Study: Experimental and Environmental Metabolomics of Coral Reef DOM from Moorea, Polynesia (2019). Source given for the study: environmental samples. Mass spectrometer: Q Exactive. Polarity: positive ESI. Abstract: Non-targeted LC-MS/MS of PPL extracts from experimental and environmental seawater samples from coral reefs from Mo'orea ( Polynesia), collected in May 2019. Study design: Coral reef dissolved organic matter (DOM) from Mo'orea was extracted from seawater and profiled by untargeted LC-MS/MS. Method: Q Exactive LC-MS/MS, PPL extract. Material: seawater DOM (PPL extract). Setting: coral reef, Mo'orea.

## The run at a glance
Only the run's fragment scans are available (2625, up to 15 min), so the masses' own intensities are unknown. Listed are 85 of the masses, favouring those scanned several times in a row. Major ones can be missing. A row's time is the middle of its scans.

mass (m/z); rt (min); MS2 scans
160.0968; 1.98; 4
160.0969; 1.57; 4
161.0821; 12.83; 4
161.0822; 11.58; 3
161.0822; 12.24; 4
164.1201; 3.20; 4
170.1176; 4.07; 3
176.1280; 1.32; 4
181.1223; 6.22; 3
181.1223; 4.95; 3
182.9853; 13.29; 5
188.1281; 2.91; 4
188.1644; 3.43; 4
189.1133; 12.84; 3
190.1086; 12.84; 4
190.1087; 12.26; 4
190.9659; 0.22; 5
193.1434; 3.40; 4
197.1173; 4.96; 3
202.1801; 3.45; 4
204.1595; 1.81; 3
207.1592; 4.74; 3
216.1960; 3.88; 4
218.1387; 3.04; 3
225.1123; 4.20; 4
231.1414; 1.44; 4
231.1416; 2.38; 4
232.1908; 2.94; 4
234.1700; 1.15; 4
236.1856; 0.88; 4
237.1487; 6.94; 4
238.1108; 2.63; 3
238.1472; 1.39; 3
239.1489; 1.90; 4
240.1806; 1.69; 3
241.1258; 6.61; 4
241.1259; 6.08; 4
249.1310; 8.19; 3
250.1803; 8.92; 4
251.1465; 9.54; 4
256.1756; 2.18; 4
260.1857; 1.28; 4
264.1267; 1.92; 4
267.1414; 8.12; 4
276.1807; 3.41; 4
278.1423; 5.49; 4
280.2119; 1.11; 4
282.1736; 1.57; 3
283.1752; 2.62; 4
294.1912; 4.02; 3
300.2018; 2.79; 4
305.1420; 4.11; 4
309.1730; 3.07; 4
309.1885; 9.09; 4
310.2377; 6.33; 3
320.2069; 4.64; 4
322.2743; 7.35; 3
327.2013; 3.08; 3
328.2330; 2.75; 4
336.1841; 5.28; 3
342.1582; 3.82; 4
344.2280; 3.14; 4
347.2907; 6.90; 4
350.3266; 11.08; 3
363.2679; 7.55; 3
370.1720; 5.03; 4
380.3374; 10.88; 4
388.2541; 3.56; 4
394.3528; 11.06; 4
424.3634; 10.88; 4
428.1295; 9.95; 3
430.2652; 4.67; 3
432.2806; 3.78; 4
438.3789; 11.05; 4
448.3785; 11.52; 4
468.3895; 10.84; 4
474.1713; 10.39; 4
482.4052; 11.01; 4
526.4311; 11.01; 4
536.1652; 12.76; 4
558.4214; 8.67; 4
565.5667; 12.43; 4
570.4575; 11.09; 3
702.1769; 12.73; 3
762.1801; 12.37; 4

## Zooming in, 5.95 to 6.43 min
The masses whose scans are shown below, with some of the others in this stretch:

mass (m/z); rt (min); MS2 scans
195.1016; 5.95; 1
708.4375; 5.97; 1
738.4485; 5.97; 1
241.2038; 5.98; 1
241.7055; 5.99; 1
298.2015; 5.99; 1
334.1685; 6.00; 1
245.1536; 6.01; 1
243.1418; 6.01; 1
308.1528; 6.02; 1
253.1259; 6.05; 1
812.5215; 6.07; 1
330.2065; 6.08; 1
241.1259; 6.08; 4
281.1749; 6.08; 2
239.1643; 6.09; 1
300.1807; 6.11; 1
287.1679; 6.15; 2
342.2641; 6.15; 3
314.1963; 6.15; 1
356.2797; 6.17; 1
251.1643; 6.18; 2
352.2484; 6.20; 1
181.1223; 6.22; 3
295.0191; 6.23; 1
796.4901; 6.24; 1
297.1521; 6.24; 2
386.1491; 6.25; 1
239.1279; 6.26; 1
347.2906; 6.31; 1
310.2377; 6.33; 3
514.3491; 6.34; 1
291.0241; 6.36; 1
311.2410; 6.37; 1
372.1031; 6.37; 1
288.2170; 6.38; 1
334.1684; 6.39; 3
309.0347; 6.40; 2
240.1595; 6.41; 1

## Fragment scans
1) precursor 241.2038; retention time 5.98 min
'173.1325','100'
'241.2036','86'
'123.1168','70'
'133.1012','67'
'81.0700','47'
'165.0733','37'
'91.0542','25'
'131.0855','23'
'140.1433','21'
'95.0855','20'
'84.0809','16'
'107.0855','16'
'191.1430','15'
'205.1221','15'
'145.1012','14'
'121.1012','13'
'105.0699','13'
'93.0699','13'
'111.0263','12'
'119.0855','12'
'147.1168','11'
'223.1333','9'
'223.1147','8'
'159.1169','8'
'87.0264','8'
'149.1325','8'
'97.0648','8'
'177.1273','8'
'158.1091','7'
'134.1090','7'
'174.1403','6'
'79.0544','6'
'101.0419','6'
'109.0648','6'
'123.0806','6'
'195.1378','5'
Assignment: Fragments with one fitting formula: 140.1433 C9H18N+, 84.0809 C5H10N+.

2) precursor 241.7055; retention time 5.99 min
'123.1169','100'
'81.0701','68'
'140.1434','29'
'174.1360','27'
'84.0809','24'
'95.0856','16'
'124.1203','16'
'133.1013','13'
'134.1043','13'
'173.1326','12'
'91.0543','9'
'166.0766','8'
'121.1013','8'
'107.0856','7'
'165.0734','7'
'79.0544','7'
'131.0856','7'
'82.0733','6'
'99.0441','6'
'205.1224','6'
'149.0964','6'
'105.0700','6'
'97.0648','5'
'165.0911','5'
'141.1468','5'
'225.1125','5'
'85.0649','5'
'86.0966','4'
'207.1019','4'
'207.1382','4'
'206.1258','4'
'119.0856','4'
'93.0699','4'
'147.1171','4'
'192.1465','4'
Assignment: Unknown.

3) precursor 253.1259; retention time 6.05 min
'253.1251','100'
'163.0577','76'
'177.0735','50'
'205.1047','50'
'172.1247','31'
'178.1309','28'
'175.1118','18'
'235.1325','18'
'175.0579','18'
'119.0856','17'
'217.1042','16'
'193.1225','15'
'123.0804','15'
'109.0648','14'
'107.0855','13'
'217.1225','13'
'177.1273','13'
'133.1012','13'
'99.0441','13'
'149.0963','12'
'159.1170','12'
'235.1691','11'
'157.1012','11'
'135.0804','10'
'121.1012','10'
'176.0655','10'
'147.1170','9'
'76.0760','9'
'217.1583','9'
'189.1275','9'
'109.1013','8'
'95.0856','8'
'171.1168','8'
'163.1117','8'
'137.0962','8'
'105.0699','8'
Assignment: Tentative composition C14H21O2S+. Confidence 0.56.
Peaks:
253.1251 C14H21O2S+ (precursor)
217.1225 C14H17O2+
217.1042 C14H17S+ loss of 2 H2O
205.1047 C13H17S+ loss of CH4O2
193.1225 C12H17O2+ loss of C2H4S
189.1275 C13H17O+ loss of CH4OS
177.1273 C12H17O+ loss of C2H4OS
177.0735 C11H13S+ loss of C3H8O2
176.0655 C11H12S+•
175.1118 C12H15O+ loss of C2H6OS
175.0579 C11H11S+
172.1247 C13H16+•
171.1168 C13H15+
163.1117 C11H15O+ loss of C3H6OS
163.0577 C10H11S+ loss of C4H10O2
159.1170 C12H15+ loss of C2H6O2S
157.1012 C12H13+
149.0963 C10H13O+
147.1170 C11H15+
137.0962 C9H13O+
135.0804 C9H11O+
133.1012 C10H13+
123.0804 C8H11O+
121.1012 C9H13+
119.0856 C9H11+
109.1013 C8H13+
109.0648 C7H9O+
107.0855 C8H11+
105.0699 C8H9+
99.0441 C5H7O2+
95.0856 C7H11+

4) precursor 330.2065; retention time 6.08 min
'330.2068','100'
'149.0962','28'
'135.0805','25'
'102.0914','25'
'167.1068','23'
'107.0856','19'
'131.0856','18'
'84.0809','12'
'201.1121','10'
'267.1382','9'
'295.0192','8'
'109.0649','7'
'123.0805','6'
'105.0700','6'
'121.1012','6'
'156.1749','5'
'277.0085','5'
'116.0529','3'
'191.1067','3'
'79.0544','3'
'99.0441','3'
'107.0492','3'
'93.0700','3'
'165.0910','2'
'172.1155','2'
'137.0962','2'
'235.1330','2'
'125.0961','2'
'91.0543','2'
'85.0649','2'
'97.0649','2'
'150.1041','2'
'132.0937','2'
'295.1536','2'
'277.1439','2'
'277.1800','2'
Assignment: C20H28NO3+; most likely C20H27NO3 as [M+H]+. No structure assigned. Confidence 0.88.
Peaks:
330.2068 C20H28NO3+ (precursor)
277.1800 C17H25O3+ loss of C3H3N
267.1382 C18H19O2+
235.1330 C14H19O3+ loss of C6H9N
191.1067 C12H15O2+
167.1068 C10H15O2+
165.0910 C10H13O2+
156.1749 C10H22N+
149.0962 C10H13O+
137.0962 C9H13O+
135.0805 C9H11O+
131.0856 C10H11+
125.0961 C8H13O+
123.0805 C8H11O+
121.1012 C9H13+
109.0649 C7H9O+
107.0856 C8H11+
107.0492 C7H7O+
105.0700 C8H9+
102.0914 C5H12NO+
99.0441 C5H7O2+
97.0649 C6H9O+
93.0700 C7H9+
91.0543 C7H7+
85.0649 C5H9O+
84.0809 C5H10N+
79.0544 C6H7+

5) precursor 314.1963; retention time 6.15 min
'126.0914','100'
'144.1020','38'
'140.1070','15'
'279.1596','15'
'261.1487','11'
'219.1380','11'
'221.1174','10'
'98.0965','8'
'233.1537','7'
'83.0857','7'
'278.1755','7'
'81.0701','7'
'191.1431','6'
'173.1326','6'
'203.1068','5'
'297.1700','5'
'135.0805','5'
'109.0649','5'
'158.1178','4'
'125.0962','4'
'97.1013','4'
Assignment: Composition C16H28NO5+; not identified further. Confidence 0.97.
Peaks:
297.1700 C16H25O5+ loss of NH3
279.1596 C16H23O4+ loss of H2O + NH3
278.1755 C16H24NO3+ loss of 2 H2O
261.1487 C16H21O3+ loss of 2 H2O + NH3
233.1537 C15H21O2+
221.1174 C13H17O3+
219.1380 C14H19O2+
203.1068 C13H15O2+
191.1431 C13H19O+
173.1326 C13H17+
158.1178 C8H16NO2+
144.1020 C7H14NO2+
140.1070 C8H14NO+
135.0805 C9H11O+
126.0914 C7H12NO+
125.0962 C8H13O+
109.0649 C7H9O+
98.0965 C6H12N+
97.1013 C7H13+
83.0857 C6H11+
81.0701 C6H9+

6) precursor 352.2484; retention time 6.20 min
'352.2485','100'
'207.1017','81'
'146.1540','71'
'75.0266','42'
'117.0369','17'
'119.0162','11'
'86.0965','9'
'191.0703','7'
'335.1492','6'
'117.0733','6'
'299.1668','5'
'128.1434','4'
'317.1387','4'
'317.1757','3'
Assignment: Tentative composition C20H34NO4+. Confidence 0.88.
Peaks:
352.2485 C20H34NO4+ (precursor)
207.1017 C12H15O3+
191.0703 C11H11O3+
146.1540 C8H20NO+
128.1434 C8H18N+
86.0965 C5H12N+

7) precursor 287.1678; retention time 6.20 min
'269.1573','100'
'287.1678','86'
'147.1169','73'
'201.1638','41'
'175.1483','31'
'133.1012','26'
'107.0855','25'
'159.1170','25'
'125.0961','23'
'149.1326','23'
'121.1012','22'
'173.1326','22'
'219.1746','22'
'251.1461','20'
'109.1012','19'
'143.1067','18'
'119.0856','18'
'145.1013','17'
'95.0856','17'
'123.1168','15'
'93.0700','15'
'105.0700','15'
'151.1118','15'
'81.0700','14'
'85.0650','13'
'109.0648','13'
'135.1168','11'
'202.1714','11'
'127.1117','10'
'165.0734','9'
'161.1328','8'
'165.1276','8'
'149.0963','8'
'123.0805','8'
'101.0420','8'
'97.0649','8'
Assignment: Composition C15H27O3S+; not identified further. Confidence 0.91.
Peaks:
287.1678 C15H27O3S+ (precursor)
269.1573 C15H25O2S+ loss of H2O
251.1461 C15H23OS+ loss of 2 H2O
219.1746 C15H23O+
202.1714 C15H22+•
201.1638 C15H21+
175.1483 C13H19+
173.1326 C13H17+
165.1276 C11H17O+
161.1328 C12H17+
159.1170 C12H15+
151.1118 C10H15O+
149.1326 C11H17+
149.0963 C10H13O+
147.1169 C11H15+
145.1013 C11H13+
143.1067 C8H15O2+
135.1168 C10H15+
133.1012 C10H13+
127.1117 C8H15O+
125.0961 C8H13O+
123.1168 C9H15+
123.0805 C8H11O+
121.1012 C9H13+
119.0856 C9H11+
109.1012 C8H13+
109.0648 C7H9O+
107.0855 C8H11+
105.0700 C8H9+
101.0420 C5H9S+
97.0649 C6H9O+
95.0856 C7H11+
93.0700 C7H9+
85.0650 C5H9O+
81.0700 C6H9+

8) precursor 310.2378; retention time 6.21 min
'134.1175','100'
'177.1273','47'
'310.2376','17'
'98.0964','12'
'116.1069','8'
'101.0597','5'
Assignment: C18H32NO3+; most likely C18H31NO3 as [M+H]+. No structure assigned. Confidence 0.95. Likely class: Benzene and substituted derivatives.
Peaks:
310.2376 C18H32NO3+ (precursor)
177.1273 C12H17O+
134.1175 C6H16NO2+
116.1069 C6H14NO+
101.0597 C5H9O2+
98.0964 C6H12N+

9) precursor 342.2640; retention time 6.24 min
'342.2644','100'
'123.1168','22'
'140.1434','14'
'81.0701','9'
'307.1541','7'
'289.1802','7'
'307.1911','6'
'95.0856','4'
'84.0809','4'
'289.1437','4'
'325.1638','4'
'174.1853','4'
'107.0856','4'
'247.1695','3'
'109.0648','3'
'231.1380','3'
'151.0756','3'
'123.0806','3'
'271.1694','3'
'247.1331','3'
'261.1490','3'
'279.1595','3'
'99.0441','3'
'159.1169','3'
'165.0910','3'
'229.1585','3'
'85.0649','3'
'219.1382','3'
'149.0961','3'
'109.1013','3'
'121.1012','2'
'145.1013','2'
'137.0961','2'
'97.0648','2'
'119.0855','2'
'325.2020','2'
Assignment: Composition C19H36NO4+; not identified further. Confidence 0.96.
Peaks:
342.2644 C19H36NO4+ (precursor)
247.1695 C16H23O2+
229.1585 C16H21O+
174.1853 C10H24NO+
165.0910 C10H13O2+
159.1169 C12H15+
151.0756 C9H11O2+
149.0961 C10H13O+
145.1013 C11H13+
140.1434 C9H18N+
137.0961 C9H13O+
123.1168 C9H15+
123.0806 C8H11O+
121.1012 C9H13+
119.0855 C9H11+
109.1013 C8H13+
109.0648 C7H9O+
107.0856 C8H11+
99.0441 C5H7O2+
97.0648 C6H9O+
95.0856 C7H11+
85.0649 C5H9O+
84.0809 C5H10N+
81.0701 C6H9+

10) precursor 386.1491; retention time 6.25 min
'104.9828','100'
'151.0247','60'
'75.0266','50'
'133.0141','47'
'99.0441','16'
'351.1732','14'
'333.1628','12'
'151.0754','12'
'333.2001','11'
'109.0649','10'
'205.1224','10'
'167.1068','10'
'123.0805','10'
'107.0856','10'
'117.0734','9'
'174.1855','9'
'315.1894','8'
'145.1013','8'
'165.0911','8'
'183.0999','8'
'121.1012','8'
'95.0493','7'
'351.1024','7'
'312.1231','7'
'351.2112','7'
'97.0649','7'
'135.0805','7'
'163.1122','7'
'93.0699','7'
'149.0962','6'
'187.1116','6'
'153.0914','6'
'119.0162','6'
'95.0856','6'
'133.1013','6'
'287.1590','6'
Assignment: Fragments with one fitting formula: 174.1855 C10H24NO+, 167.1068 C10H15O2+, 165.0911 C10H13O2+, 163.1122 C11H15O+, 153.0914 C9H13O2+, 149.0962 C10H13O+, 145.1013 C11H13+, 135.0805 C9H11O+, 133.1013 C10H13+, 123.0805 C8H11O+, 121.1012 C9H13+, 109.0649 C7H9O+, 107.0856 C8H11+, 99.0441 C5H7O2+, 97.0649 C6H9O+, 95.0856 C7H11+, 95.0493 C6H7O+, 93.0699 C7H9+.

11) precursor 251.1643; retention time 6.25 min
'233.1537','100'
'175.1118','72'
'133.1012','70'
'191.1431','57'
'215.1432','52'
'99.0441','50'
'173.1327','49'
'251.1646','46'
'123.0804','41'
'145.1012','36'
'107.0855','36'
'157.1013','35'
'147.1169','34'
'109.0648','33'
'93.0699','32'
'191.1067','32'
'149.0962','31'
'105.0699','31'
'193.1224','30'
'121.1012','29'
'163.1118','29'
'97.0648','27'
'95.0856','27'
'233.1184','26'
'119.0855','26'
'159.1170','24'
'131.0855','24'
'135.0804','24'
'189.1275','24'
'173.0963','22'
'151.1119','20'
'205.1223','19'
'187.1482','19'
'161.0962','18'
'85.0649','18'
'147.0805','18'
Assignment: Level 3: related to the [M+H-H2O]+ ion of 5-hydroxyculmorin, CC1(C)C(O)CCC2(C)C3C(O)CC2(C)C(O)C31, with +O -H2 (+13.9793 Da). Ion formula C15H23O3+. Treat the relationship as a lead only.
Peaks:
251.1646 C15H23O3+ (precursor)
233.1537 C15H21O2+ loss of H2O
215.1432 C15H19O+ loss of 2 H2O
191.1431 C13H19O+ loss of C2H4O2
191.1067 C12H15O2+ loss of C3H8O
189.1275 C13H17O+ loss of C2H6O2
175.1118 C12H15O+ loss of C3H8O2
173.1327 C13H17+ loss of C2H6O3
173.0963 C12H13O+
163.1118 C11H15O+ loss of C4H8O2
161.0962 C11H13O+ loss of C4H10O2
159.1170 C12H15+ loss of C3H8O3
151.1119 C10H15O+
149.0962 C10H13O+
147.1169 C11H15+
147.0805 C10H11O+
145.1012 C11H13+
135.0804 C9H11O+
133.1012 C10H13+
131.0855 C10H11+
123.0804 C8H11O+
121.1012 C9H13+
119.0855 C9H11+
109.0648 C7H9O+
107.0855 C8H11+
105.0699 C8H9+
99.0441 C5H7O2+
97.0648 C6H9O+
95.0856 C7H11+
93.0699 C7H9+
85.0649 C5H9O+

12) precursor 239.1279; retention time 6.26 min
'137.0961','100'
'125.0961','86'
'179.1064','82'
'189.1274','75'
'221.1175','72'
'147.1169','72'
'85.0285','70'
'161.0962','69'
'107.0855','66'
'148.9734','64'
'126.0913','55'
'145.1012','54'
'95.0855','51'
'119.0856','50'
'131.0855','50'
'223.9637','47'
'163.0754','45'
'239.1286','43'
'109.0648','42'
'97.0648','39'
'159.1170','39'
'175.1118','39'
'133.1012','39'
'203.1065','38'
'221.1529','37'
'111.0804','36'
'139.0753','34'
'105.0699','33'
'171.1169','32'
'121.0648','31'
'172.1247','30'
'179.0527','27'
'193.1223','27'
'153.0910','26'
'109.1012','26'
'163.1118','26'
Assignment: C13H19O4+; most likely C13H18O4 as [M+H]+. No structure assigned. Confidence 0.90.
Peaks:
239.1286 C13H19O4+ (precursor)
221.1175 C13H17O3+ loss of H2O
203.1065 C13H15O2+ loss of 2 H2O
193.1223 C12H17O2+ loss of CH2O2
179.1064 C11H15O2+ loss of C2H4O2
175.1118 C12H15O+ loss of CH2O2 + H2O
163.1118 C11H15O+ loss of C2H4O3
163.0754 C10H11O2+ loss of C3H8O2
161.0962 C11H13O+ loss of C2H6O3
159.1170 C12H15+ loss of CH4O4
153.0910 C9H13O2+ loss of C4H6O2
147.1169 C11H15+ loss of C2H4O4
145.1012 C11H13+ loss of C2H6O4
139.0753 C8H11O2+
137.0961 C9H13O+
133.1012 C10H13+
131.0855 C10H11+
125.0961 C8H13O+
121.0648 C8H9O+
119.0856 C9H11+
111.0804 C7H11O+
109.1012 C8H13+
109.0648 C7H9O+
107.0855 C8H11+
105.0699 C8H9+
97.0648 C6H9O+
95.0855 C7H11+
85.0285 C4H5O2+

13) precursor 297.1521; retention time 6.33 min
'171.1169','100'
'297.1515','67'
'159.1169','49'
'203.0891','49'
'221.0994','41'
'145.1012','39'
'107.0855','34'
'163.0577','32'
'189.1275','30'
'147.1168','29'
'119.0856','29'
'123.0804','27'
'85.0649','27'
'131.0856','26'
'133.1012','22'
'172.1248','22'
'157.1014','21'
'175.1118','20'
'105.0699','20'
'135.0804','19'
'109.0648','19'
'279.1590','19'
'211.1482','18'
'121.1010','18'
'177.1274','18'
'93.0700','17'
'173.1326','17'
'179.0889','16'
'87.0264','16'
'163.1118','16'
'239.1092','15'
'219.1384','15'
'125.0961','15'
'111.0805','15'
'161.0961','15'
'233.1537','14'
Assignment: Candidate ion formulas, none certain: C16H25O3S+ 0.88. If C16H25O3S+: peaks explained: 239.1092 C13H19O2S+, 233.1537 C15H21O2+, 221.0994 C13H17OS+, 219.1384 C14H19O2+, 211.1482 C16H19+, 203.0891 C13H15S+, 189.1275 C13H17O+, 179.0889 C11H15S+, 177.1274 C12H17O+, 175.1118 C12H15O+, 173.1326 C13H17+, 171.1169 C13H15+, 163.1118 C11H15O+, 163.0577 C10H11S+, 161.0961 C11H13O+, 159.1169 C12H15+, 157.1014 C12H13+, 147.1168 C11H15+, 145.1012 C11H13+, 135.0804 C9H11O+, 133.1012 C10H13+, 131.0856 C10H11+, 125.0961 C8H13O+, 123.0804 C8H11O+, 121.1010 C9H13+, 119.0856 C9H11+, 111.0805 C7H11O+, 109.0648 C7H9O+, 107.0855 C8H11+, 105.0699 C8H9+, 93.0700 C7H9+, 87.0264 C4H7S+, 85.0649 C5H9O+.

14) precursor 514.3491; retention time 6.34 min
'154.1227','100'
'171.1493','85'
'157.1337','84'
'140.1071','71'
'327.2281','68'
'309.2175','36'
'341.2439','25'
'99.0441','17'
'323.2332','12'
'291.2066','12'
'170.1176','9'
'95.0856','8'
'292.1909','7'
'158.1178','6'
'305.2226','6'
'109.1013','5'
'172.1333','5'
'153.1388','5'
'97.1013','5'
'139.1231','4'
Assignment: Tentative composition C26H48N3O7+. Confidence 0.82.
Peaks:
341.2439 C18H33N2O4+
327.2281 C17H31N2O4+
323.2332 C18H31N2O3+
309.2175 C17H29N2O3+
305.2226 C18H29N2O2+
292.1909 C17H26NO3+
291.2066 C17H27N2O2+
172.1333 C9H18NO2+
171.1493 C9H19N2O+
170.1176 C9H16NO2+
158.1178 C8H16NO2+
157.1337 C8H17N2O+
154.1227 C9H16NO+
153.1388 C9H17N2+
140.1071 C8H14NO+
139.1231 C8H15N2+
109.1013 C8H13+
99.0441 C5H7O2+
97.1013 C7H13+
95.0856 C7H11+

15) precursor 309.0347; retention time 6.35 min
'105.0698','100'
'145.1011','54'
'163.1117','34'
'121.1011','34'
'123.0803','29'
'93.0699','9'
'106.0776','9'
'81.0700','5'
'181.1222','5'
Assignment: Fragments with one fitting formula: 105.0698 C8H9+, 93.0699 C7H9+, 81.0700 C6H9+.

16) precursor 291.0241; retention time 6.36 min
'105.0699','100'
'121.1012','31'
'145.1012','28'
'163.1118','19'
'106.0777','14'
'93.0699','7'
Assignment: Unknown.

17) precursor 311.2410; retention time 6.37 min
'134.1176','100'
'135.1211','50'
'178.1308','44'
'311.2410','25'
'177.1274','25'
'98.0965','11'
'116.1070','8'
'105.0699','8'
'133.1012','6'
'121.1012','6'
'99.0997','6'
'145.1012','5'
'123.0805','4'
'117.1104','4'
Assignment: Tentative composition C18H32NO3+. What was isolated is the M+1 isotope of that ion. Confidence 0.67.

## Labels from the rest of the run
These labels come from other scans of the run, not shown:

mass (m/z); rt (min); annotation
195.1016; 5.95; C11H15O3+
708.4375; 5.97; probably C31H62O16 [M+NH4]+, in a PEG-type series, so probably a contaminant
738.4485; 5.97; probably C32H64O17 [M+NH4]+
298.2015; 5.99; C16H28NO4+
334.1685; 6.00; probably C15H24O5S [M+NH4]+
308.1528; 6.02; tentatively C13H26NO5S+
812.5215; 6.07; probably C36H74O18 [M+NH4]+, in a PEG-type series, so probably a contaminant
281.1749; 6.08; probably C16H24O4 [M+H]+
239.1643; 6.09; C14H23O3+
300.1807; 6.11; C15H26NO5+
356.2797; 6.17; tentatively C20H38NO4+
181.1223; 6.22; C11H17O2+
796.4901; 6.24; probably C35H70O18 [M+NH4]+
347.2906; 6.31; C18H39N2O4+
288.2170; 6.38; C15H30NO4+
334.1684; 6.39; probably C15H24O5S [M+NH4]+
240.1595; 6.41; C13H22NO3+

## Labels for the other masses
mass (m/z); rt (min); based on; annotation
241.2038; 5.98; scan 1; unassigned
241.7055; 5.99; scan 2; unassigned
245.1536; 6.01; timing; probably [M+H-2H2O]+ of the molecule that gives 281.1749 (C16H24O4)
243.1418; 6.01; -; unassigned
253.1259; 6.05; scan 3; tentatively C14H21O2S+
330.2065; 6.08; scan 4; probably C20H27NO3 [M+H]+
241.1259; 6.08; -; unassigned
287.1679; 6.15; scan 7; C15H27O3S+
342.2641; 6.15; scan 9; C19H36NO4+
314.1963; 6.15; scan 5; C16H28NO5+
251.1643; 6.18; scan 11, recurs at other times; C15H23O3+ (perhaps background, or a peak's tail)
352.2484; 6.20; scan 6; tentatively C20H34NO4+
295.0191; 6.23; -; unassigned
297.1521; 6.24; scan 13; unassigned
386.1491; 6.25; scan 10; unassigned
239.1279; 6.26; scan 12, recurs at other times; probably C13H18O4 [M+H]+ (perhaps background, or a peak's tail)
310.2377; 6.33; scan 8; probably C18H31NO3 [M+H]+
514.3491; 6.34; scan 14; tentatively C26H48N3O7+
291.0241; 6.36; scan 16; unassigned
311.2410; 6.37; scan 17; perhaps an isotope peak of C18H32NO3+
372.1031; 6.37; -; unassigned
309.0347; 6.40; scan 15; unassigned

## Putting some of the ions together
- At 6.08 min, 2 masses probably come from one molecule, C16H24O4: 281.1749 [M+H]+ and 245.1536 [M+H-2H2O]+.